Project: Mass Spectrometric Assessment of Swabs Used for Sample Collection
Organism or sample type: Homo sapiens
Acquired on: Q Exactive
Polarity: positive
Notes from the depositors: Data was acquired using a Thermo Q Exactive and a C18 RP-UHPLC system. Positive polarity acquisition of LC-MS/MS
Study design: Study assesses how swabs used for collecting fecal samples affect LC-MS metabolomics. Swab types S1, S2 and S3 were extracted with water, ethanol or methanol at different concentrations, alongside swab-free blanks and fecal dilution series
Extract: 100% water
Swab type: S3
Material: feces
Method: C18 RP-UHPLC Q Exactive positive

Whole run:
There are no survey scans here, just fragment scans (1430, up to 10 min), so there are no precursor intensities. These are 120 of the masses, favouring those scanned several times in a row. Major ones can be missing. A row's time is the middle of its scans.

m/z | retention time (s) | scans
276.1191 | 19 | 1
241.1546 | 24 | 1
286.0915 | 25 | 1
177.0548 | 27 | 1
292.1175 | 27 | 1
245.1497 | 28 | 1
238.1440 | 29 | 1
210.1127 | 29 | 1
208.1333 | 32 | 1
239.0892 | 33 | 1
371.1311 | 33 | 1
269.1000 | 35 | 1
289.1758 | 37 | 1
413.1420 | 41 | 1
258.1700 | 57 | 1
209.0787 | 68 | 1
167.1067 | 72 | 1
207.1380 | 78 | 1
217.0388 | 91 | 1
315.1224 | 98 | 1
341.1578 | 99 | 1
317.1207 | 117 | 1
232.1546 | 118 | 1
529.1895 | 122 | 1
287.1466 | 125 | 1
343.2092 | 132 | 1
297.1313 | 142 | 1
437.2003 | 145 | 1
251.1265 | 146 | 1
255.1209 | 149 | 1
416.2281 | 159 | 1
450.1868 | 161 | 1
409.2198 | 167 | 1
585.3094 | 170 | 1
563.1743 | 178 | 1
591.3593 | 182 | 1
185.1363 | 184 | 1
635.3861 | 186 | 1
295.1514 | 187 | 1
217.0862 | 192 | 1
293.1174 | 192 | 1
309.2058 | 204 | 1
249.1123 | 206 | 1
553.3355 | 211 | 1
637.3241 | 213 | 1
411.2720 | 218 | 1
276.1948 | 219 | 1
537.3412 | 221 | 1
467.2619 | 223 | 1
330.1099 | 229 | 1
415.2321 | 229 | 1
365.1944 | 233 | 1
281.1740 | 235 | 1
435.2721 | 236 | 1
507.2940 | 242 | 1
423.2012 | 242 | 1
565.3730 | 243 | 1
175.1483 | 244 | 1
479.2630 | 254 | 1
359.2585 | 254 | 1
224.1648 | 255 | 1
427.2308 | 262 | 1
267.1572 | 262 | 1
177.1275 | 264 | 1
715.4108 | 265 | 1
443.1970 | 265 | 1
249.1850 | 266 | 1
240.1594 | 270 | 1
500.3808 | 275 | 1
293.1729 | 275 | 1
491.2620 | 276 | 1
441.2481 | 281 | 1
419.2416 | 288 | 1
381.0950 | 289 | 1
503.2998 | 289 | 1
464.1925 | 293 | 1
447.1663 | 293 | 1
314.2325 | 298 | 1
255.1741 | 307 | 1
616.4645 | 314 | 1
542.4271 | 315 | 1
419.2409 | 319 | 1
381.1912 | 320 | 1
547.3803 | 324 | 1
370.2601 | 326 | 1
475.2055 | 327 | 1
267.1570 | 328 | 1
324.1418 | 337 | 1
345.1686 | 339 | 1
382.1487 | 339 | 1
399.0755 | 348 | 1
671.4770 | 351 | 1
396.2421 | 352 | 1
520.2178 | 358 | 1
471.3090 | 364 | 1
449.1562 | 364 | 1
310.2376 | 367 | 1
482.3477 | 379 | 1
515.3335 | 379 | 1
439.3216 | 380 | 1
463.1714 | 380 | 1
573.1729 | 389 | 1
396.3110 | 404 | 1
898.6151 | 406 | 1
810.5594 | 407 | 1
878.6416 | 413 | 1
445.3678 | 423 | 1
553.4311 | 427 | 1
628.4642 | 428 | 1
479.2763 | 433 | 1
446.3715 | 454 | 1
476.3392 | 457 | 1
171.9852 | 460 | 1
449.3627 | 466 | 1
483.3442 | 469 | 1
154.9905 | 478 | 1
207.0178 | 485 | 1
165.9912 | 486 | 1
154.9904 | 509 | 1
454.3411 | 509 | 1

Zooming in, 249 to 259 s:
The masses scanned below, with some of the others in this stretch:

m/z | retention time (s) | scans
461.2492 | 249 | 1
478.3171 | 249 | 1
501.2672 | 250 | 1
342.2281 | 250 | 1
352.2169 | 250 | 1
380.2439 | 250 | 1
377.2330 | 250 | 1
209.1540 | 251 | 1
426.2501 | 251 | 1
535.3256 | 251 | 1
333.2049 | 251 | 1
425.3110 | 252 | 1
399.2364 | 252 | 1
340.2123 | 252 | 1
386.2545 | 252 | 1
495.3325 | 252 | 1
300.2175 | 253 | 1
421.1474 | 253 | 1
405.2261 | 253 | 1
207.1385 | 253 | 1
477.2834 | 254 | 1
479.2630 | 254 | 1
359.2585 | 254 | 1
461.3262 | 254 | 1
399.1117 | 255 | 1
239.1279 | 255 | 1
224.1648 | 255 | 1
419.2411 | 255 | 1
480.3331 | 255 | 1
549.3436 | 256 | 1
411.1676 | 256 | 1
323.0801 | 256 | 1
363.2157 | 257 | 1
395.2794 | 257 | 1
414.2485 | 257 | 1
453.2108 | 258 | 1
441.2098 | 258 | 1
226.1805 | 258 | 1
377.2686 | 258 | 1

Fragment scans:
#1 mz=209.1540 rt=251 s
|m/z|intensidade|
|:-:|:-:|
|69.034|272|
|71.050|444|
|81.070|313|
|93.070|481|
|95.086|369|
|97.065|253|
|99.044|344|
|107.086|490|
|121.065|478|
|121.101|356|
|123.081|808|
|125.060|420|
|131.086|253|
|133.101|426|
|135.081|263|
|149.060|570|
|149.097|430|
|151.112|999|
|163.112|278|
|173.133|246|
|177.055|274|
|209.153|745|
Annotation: The ion is C13H21O2+. (p = 1.00).
Annotated peaks:
  209.153 precursor
  173.133 C13H17+ loss of 2 H2O
  163.112 C11H15O+ loss of C2H6O
  151.112 C10H15O+ loss of C3H6O
  149.097 C10H13O+ loss of C3H8O
  135.081 C9H11O+ loss of C4H10O
  133.101 C10H13+ loss of C3H8O2
  131.086 C10H11+
  125.060 C7H9O2+ loss of C6H12
  123.081 C8H11O+ loss of C5H10O
  121.101 C9H13+ loss of C4H8O2
  121.065 C8H9O+ loss of C5H12O
  107.086 C8H11+ loss of C5H10O2
  99.044 C5H7O2+ loss of C8H14
  97.065 C6H9O+ loss of C7H12O
  95.086 C7H11+ loss of C6H10O2
  93.070 C7H9+ loss of C6H12O2
  81.070 C6H9+ loss of C7H12O2
  71.050 C4H7O+ loss of C9H14O
  69.034 C4H5O+ loss of C9H16O

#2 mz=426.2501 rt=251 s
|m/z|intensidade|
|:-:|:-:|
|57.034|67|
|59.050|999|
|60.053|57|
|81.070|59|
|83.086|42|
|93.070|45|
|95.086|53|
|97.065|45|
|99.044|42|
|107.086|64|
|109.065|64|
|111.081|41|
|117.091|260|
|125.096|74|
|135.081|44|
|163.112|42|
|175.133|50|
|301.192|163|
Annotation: Candidate ion formulas, none certain: C22H36NO7+ 0.15. By mass alone: 125.096 C8H13O+, 117.091 C6H13O2+, 109.065 C7H9O+, 107.086 C8H11+, 95.086 C7H11+, 81.070 C6H9+, 59.050 C3H7O+, 57.034 C3H5O+.

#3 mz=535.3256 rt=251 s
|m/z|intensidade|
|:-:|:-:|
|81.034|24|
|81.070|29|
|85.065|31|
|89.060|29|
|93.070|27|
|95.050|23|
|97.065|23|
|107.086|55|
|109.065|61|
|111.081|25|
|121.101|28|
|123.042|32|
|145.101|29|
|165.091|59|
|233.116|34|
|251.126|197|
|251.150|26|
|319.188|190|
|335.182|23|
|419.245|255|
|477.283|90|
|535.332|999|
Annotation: By mass alone: 145.101 C11H13+, 121.101 C9H13+, 111.081 C7H11O+, 109.065 C7H9O+, 107.086 C8H11+, 97.065 C6H9O+, 95.050 C6H7O+, 93.070 C7H9+, 89.060 C4H9O2+, 85.065 C5H9O+, 81.070 C6H9+, 81.034 C5H5O+.

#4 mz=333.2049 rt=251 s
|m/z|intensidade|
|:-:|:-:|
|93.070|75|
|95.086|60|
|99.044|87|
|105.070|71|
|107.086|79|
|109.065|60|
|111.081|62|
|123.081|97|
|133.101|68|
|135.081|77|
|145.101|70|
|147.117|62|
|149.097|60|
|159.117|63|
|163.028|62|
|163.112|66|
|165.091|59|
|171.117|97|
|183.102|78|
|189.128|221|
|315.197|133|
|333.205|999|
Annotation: The ion is C20H29O4+. (p = 1.00).
Annotated peaks:
  333.205 precursor
  315.197 C20H27O3+ loss of H2O
  189.128 C13H17O+ loss of C7H12O3
  183.102 C10H15O3+ loss of C10H14O
  171.117 C13H15+ loss of C7H14O4
  165.091 C10H13O2+ loss of C10H16O2
  163.112 C11H15O+ loss of C9H14O3
  159.117 C12H15+ loss of C8H14O4
  149.097 C10H13O+ loss of C10H16O3
  147.117 C11H15+ loss of C9H14O4
  145.101 C11H13+ loss of C9H16O4
  135.081 C9H11O+ loss of C11H18O3
  133.101 C10H13+
  123.081 C8H11O+
  111.081 C7H11O+
  109.065 C7H9O+
  107.086 C8H11+
  105.070 C8H9+
  99.044 C5H7O2+
  95.086 C7H11+
  93.070 C7H9+

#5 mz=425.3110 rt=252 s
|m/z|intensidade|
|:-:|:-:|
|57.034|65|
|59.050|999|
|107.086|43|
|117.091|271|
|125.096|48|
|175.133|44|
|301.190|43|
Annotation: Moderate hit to PPG (7), CC(O)COC(C)COC(C)COC(C)COC(C)COC(C)COC(C)CO; C21H44O8 as [M+H]+. The formula is firmer than the structure. Class: Organic oxygen compounds > Organooxygen compounds.
Annotated peaks:
  175.133 C9H19O3+
  117.091 C6H13O2+
  59.050 C3H7O+
  57.034 C3H5O+

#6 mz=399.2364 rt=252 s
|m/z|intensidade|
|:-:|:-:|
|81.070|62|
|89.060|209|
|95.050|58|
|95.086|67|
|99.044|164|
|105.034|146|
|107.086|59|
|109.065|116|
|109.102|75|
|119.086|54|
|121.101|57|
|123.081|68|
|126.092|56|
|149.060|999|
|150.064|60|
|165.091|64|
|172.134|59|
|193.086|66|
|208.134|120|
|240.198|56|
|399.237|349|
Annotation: C19H36NaO7+; most likely C19H36O7 as [M+Na]+. No structure assigned. A better scan would help confirm this. (p = 0.71).
Annotated peaks:
  399.237 precursor
  193.086 C11H13O3+
  165.091 C10H13O2+
  149.060 C9H9O2+
  123.081 C8H11O+
  121.101 C9H13+
  119.086 C9H11+
  109.102 C8H13+
  109.065 C7H9O+
  107.086 C8H11+
  105.034 C7H5O+
  99.044 C5H7O2+
  95.086 C7H11+
  95.050 C6H7O+
  89.060 C4H9O2+
  81.070 C6H9+

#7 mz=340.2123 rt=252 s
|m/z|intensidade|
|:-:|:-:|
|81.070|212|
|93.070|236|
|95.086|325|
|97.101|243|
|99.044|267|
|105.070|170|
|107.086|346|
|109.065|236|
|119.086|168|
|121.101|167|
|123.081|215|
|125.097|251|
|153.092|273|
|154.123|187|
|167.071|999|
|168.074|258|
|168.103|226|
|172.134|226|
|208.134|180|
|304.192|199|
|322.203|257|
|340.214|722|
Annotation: The ion is C18H30NO5+. (p = 0.94).
Annotated peaks:
  340.214 precursor
  322.203 C18H28NO4+ loss of H2O
  304.192 C18H26NO3+ loss of 2 H2O
  208.134 C12H18NO2+ loss of C6H12O3
  172.134 C9H18NO2+ loss of C9H12O3
  168.103 C9H14NO2+ loss of C9H16O3
  167.071 C9H11O3+ loss of C9H19NO2
  154.123 C9H16NO+ loss of C9H14O4
  153.092 C9H13O2+ loss of C9H17NO3
  125.097 C8H13O+
  123.081 C8H11O+
  121.101 C9H13+
  119.086 C9H11+
  109.065 C7H9O+
  107.086 C8H11+
  105.070 C8H9+
  99.044 C5H7O2+
  97.101 C7H13+
  95.086 C7H11+
  93.070 C7H9+
  81.070 C6H9+

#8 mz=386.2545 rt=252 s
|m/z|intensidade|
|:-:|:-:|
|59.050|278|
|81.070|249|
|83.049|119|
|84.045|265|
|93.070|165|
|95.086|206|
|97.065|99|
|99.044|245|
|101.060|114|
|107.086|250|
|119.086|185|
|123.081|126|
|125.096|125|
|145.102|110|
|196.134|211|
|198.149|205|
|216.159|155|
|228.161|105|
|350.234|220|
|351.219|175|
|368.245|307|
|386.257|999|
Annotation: Tentative composition C20H36NO6+. (p = 0.82).
Annotated peaks:
  386.257 precursor
  368.245 C20H34NO5+ loss of H2O
  351.219 C20H31O5+ loss of H2O + NH3
  350.234 C20H32NO4+ loss of 2 H2O
  228.161 C12H22NO3+ loss of C8H14O3
  216.159 C11H22NO3+ loss of C9H14O3
  198.149 C11H20NO2+ loss of C9H16O4
  196.134 C11H18NO2+ loss of C9H18O4
  145.102 C11H13+
  125.096 C8H13O+
  123.081 C8H11O+
  119.086 C9H11+
  107.086 C8H11+
  101.060 C5H9O2+
  99.044 C5H7O2+
  97.065 C6H9O+
  95.086 C7H11+
  93.070 C7H9+
  84.045 C4H6NO+
  83.049 C5H7O+
  81.070 C6H9+
  59.050 C3H7O+

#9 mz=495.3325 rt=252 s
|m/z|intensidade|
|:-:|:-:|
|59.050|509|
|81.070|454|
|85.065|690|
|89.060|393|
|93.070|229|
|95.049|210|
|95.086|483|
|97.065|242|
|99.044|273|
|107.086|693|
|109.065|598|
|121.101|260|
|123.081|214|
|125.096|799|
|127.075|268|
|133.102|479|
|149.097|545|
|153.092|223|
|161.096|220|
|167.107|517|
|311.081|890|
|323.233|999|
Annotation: By mass alone: 167.107 C10H15O2+, 153.092 C9H13O2+, 149.097 C10H13O+, 133.102 C10H13+, 127.075 C7H11O2+, 125.096 C8H13O+, 123.081 C8H11O+, 121.101 C9H13+, 109.065 C7H9O+, 107.086 C8H11+, 99.044 C5H7O2+, 97.065 C6H9O+, 95.086 C7H11+, 95.049 C6H7O+, 93.070 C7H9+, 89.060 C4H9O2+, 85.065 C5H9O+, 81.070 C6H9+, 59.050 C3H7O+. Often a marker: 89.060 (polyethylene glycol unit); isomers are possible.

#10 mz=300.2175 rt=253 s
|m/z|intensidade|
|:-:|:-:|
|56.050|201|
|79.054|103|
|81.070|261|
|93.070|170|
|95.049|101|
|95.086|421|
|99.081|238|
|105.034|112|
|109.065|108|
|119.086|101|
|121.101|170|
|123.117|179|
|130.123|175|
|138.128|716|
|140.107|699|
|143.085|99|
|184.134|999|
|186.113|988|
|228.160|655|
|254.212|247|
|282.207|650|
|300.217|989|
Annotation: C16H30NO4+; most likely C16H29NO4 as [M+H]+. No structure assigned. (p = 0.87).
Annotated peaks:
  300.217 precursor
  282.207 C16H28NO3+ loss of H2O
  254.212 C15H28NO2+ loss of CH2O2
  228.160 C12H22NO3+ loss of C4H8O
  186.113 C9H16NO3+ loss of C7H14O
  184.134 C10H18NO2+ loss of C6H12O2
  143.085 C11H11+
  140.107 C8H14NO+ loss of C8H16O3
  138.128 C9H16N+ loss of C7H14O4
  130.123 C7H16NO+ loss of C9H14O3
  123.117 C9H15+ loss of C7H15NO4
  121.101 C9H13+ loss of C7H17NO4
  119.086 C9H11+
  109.065 C7H9O+ loss of C9H21NO3
  105.034 C7H5O+
  99.081 C6H11O+
  95.086 C7H11+
  95.049 C6H7O+
  93.070 C7H9+
  81.070 C6H9+
  79.054 C6H7+
  56.050 C3H6N+

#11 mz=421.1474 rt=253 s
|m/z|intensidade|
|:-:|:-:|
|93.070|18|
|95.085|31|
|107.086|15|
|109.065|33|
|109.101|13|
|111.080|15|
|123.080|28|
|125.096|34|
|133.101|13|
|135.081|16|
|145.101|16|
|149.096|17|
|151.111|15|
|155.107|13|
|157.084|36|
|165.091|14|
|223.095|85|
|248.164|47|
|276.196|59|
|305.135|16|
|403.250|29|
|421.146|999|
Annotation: Tentative composition C19H26NaO9+. A better scan would help confirm this. (p = 0.78).
Annotated peaks:
  421.146 precursor
  223.095 C10H16NaO4+ loss of C9H10O5
  165.091 C10H13O2+
  157.084 C6H14NaO3+
  155.107 C9H15O2+
  151.111 C10H15O+
  149.096 C10H13O+
  145.101 C11H13+
  135.081 C9H11O+
  133.101 C10H13+
  125.096 C8H13O+
  123.080 C8H11O+
  111.080 C7H11O+
  109.101 C8H13+
  109.065 C7H9O+
  107.086 C8H11+
  95.085 C7H11+
  93.070 C7H9+

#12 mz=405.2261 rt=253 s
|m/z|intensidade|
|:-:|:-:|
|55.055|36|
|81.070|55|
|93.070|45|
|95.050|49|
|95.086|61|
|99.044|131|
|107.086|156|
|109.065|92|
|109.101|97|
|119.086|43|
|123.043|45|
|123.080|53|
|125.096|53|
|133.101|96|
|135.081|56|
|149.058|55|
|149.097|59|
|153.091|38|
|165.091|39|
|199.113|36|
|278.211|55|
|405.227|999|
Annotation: Tentative composition C23H33O6+. A better scan would help confirm this. (p = 0.79).
Annotated peaks:
  405.227 precursor
  199.113 C14H15O+
  165.091 C10H13O2+
  153.091 C9H13O2+
  149.097 C10H13O+
  135.081 C9H11O+
  133.101 C10H13+
  125.096 C8H13O+
  123.080 C8H11O+
  119.086 C9H11+
  109.101 C8H13+
  109.065 C7H9O+
  107.086 C8H11+
  99.044 C5H7O2+
  95.086 C7H11+
  95.050 C6H7O+
  93.070 C7H9+
  81.070 C6H9+
  55.055 C4H7+

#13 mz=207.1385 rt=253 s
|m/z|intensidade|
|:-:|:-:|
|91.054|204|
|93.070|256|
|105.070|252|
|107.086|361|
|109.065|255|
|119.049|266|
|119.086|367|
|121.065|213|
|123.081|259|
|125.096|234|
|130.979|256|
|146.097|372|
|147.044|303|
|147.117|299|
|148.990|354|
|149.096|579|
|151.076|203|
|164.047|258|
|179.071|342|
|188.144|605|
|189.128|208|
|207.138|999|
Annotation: Tentative composition C13H19O2+. (p = 0.86).
Annotated peaks:
  207.138 precursor
  189.128 C13H17O+ loss of H2O
  151.076 C9H11O2+ loss of C4H8
  149.096 C10H13O+ loss of C3H6O
  147.117 C11H15+ loss of C2H4O2
  125.096 C8H13O+ loss of C5H6O
  123.081 C8H11O+ loss of C5H8O
  121.065 C8H9O+ loss of C5H10O
  119.086 C9H11+ loss of C4H8O2
  119.049 C8H7O+ loss of C5H12O
  109.065 C7H9O+ loss of C6H10O
  107.086 C8H11+ loss of C5H8O2
  105.070 C8H9+ loss of C5H10O2
  93.070 C7H9+ loss of C6H10O2
  91.054 C7H7+ loss of C6H12O2
Structure candidates for C13H18O2 [M+H]+, most likely first:
  CC1=CCC2(O1)C(C)=CC(=O)CC2(C)C (0.22)
  not listed (0.78)

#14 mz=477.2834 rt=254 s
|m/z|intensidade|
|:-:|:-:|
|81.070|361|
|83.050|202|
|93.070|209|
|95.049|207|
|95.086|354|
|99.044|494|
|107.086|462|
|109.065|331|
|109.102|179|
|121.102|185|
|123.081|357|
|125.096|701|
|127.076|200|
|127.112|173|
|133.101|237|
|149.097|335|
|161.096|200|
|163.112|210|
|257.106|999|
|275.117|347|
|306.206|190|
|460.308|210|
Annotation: By mass alone: 163.112 C11H15O+, 149.097 C10H13O+, 133.101 C10H13+, 127.112 C8H15O+, 127.076 C7H11O2+, 125.096 C8H13O+, 123.081 C8H11O+, 121.102 C9H13+, 109.102 C8H13+, 109.065 C7H9O+, 107.086 C8H11+, 99.044 C5H7O2+, 95.086 C7H11+, 95.049 C6H7O+, 93.070 C7H9+, 83.050 C5H7O+, 81.070 C6H9+.

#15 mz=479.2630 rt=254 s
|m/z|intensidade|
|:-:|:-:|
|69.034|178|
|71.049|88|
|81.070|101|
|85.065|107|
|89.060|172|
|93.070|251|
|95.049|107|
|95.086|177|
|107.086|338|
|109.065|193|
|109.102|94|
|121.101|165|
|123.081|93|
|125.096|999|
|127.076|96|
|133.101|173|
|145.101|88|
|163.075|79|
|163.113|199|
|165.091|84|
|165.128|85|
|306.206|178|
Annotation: Tentative composition C26H39O8+. Another ion of the same compound would help confirm this. (p = 0.64).
Annotated peaks:
  165.128 C11H17O+
  165.091 C10H13O2+
  163.113 C11H15O+
  163.075 C10H11O2+
  145.101 C11H13+
  133.101 C10H13+
  127.076 C7H11O2+
  125.096 C8H13O+
  123.081 C8H11O+
  121.101 C9H13+
  109.102 C8H13+
  109.065 C7H9O+
  107.086 C8H11+
  95.086 C7H11+
  95.049 C6H7O+
  93.070 C7H9+
  89.060 C4H9O2+
  85.065 C5H9O+
  81.070 C6H9+
  71.049 C4H7O+
  69.034 C4H5O+

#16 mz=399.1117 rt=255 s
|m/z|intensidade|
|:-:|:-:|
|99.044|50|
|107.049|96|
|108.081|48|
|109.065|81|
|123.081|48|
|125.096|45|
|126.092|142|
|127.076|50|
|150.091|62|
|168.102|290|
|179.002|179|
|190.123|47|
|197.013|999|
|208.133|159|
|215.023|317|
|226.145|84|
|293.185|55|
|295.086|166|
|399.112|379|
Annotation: By mass alone: 150.091 C9H12NO+, 127.076 C7H11O2+, 126.092 C7H12NO+, 109.065 C7H9O+, 107.049 C7H7O+, 99.044 C5H7O2+.

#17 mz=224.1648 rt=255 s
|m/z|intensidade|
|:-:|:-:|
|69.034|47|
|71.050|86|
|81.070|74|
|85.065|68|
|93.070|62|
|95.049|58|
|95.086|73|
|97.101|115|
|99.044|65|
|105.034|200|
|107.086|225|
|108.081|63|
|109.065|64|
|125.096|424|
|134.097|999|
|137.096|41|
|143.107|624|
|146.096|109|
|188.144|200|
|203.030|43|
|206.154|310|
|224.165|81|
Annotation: The ion is C13H22NO2+. (p = 1.00).
Annotated peaks:
  224.165 precursor
  206.154 C13H20NO+ loss of H2O
  188.144 C13H18N+ loss of 2 H2O
  146.096 C10H12N+
  143.107 C8H15O2+ loss of C5H7N
  137.096 C9H13O+ loss of C4H9NO
  134.097 C9H12N+ loss of C4H10O2
  125.096 C8H13O+ loss of C5H9NO
  109.065 C7H9O+ loss of C6H13NO
  108.081 C7H10N+ loss of C6H12O2
  107.086 C8H11+ loss of C5H11NO2
  105.034 C7H5O+
  99.044 C5H7O2+ loss of C8H15N
  97.101 C7H13+ loss of C6H9NO2
  95.086 C7H11+ loss of C6H11NO2
  95.049 C6H7O+ loss of C7H15NO
  93.070 C7H9+ loss of C6H13NO2
  85.065 C5H9O+ loss of C8H13NO
  81.070 C6H9+ loss of C7H13NO2
  71.050 C4H7O+ loss of C9H15NO
  69.034 C4H5O+ loss of C9H17NO

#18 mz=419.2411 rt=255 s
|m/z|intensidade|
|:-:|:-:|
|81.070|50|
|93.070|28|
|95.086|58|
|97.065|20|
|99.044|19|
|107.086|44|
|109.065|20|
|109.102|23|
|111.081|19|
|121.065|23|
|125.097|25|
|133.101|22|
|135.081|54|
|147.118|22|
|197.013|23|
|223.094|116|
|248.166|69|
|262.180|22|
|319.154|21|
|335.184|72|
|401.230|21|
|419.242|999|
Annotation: Tentative composition C22H36NaO6+. (p = 0.79).
Annotated peaks:
  419.242 precursor
  401.230 C22H34NaO5+ loss of H2O
  335.184 C17H28NaO5+ loss of C5H8O
  223.094 C10H16NaO4+ loss of C12H20O2
  147.118 C11H15+
  135.081 C9H11O+
  133.101 C10H13+
  125.097 C8H13O+
  121.065 C8H9O+
  111.081 C7H11O+
  109.102 C8H13+
  109.065 C7H9O+
  107.086 C8H11+
  99.044 C5H7O2+
  97.065 C6H9O+
  95.086 C7H11+
  93.070 C7H9+
  81.070 C6H9+

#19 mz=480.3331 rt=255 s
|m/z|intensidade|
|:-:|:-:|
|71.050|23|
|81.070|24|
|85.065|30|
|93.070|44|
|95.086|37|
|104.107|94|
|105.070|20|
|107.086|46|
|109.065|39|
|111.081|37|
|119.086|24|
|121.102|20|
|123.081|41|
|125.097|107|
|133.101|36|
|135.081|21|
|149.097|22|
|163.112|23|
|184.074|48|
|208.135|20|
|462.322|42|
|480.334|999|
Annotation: Level 4: C27H46NO6+.
Annotated peaks:
  480.334 precursor
  462.322 C27H44NO5+ loss of H2O
  208.135 C12H18NO2+
  163.112 C11H15O+
  149.097 C10H13O+
  135.081 C9H11O+
  133.101 C10H13+
  125.097 C8H13O+
  123.081 C8H11O+
  121.102 C9H13+
  119.086 C9H11+
  111.081 C7H11O+
  109.065 C7H9O+
  107.086 C8H11+
  105.070 C8H9+
  104.107 C5H14NO+
  95.086 C7H11+
  93.070 C7H9+
  85.065 C5H9O+
  81.070 C6H9+
  71.050 C4H7O+

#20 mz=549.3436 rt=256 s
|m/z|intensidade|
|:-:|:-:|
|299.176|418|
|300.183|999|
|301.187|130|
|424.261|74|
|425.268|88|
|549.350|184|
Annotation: Candidate ion formulas, none certain: C32H45N4O4+ 0.16.

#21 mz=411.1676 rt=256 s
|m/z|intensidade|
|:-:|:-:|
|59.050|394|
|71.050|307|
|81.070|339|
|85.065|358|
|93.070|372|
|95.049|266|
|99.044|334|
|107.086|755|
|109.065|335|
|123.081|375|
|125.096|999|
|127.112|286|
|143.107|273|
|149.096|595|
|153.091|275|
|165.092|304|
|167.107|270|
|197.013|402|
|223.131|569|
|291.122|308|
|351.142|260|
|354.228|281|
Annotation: By mass alone: 165.092 C10H13O2+, 149.096 C10H13O+, 143.107 C8H15O2+, 127.112 C8H15O+, 125.096 C8H13O+, 123.081 C8H11O+, 109.065 C7H9O+, 107.086 C8H11+, 99.044 C5H7O2+, 95.049 C6H7O+, 93.070 C7H9+, 85.065 C5H9O+, 81.070 C6H9+, 71.050 C4H7O+, 59.050 C3H7O+.

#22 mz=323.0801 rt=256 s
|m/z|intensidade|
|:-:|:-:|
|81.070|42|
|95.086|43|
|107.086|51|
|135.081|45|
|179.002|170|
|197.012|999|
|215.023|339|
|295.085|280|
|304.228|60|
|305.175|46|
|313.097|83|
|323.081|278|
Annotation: Likely metal adduct ion. (p = 0.71)

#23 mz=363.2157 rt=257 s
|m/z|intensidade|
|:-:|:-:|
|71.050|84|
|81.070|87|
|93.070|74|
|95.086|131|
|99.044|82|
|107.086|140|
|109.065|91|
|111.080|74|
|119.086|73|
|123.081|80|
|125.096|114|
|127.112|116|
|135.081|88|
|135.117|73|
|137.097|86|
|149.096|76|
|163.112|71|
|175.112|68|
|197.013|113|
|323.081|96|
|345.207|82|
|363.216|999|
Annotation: Tentative composition C21H31O5+. (p = 0.74).
Annotated peaks:
  363.216 precursor
  345.207 C21H29O4+ loss of H2O
  175.112 C12H15O+ loss of C9H16O4
  163.112 C11H15O+
  149.096 C10H13O+
  137.097 C9H13O+
  135.117 C10H15+
  135.081 C9H11O+
  127.112 C8H15O+
  125.096 C8H13O+
  123.081 C8H11O+
  119.086 C9H11+
  111.080 C7H11O+
  109.065 C7H9O+
  107.086 C8H11+
  99.044 C5H7O2+
  95.086 C7H11+
  93.070 C7H9+
  81.070 C6H9+
  71.050 C4H7O+

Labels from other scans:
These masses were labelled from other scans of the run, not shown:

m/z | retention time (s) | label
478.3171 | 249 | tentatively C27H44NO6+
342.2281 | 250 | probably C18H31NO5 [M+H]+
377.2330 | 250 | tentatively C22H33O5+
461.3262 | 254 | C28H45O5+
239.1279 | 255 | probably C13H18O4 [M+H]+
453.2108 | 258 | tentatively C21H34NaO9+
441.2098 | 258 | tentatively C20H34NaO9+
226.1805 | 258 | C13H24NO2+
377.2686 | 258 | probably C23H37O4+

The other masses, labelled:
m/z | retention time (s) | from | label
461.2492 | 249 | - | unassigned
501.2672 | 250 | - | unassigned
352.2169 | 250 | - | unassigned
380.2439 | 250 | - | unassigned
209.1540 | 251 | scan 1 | C13H21O2+
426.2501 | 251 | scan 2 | unassigned
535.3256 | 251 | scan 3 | unassigned
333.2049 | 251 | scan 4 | C20H29O4+
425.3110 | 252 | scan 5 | tentatively PPG (7) or an isomer, C21H44O8 [M+H]+, usually a lab contaminant
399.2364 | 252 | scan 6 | probably C19H36O7 [M+Na]+
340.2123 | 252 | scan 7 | C18H30NO5+
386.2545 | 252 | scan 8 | tentatively C20H36NO6+
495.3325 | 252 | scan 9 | unassigned
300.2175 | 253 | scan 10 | probably C16H29NO4 [M+H]+
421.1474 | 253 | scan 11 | tentatively C19H26NaO9+
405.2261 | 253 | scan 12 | tentatively C23H33O6+
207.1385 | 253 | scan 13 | tentatively C13H19O2+
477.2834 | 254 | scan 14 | unassigned
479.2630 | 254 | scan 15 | tentatively C26H39O8+
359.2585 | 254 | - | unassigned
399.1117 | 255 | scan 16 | unassigned
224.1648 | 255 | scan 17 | C13H22NO2+
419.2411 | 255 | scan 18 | tentatively C22H36NaO6+
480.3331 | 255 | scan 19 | C27H46NO6+
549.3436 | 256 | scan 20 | unassigned
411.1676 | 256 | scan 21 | unassigned
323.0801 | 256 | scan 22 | probably a metal adduct ion
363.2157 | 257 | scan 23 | tentatively C21H31O5+
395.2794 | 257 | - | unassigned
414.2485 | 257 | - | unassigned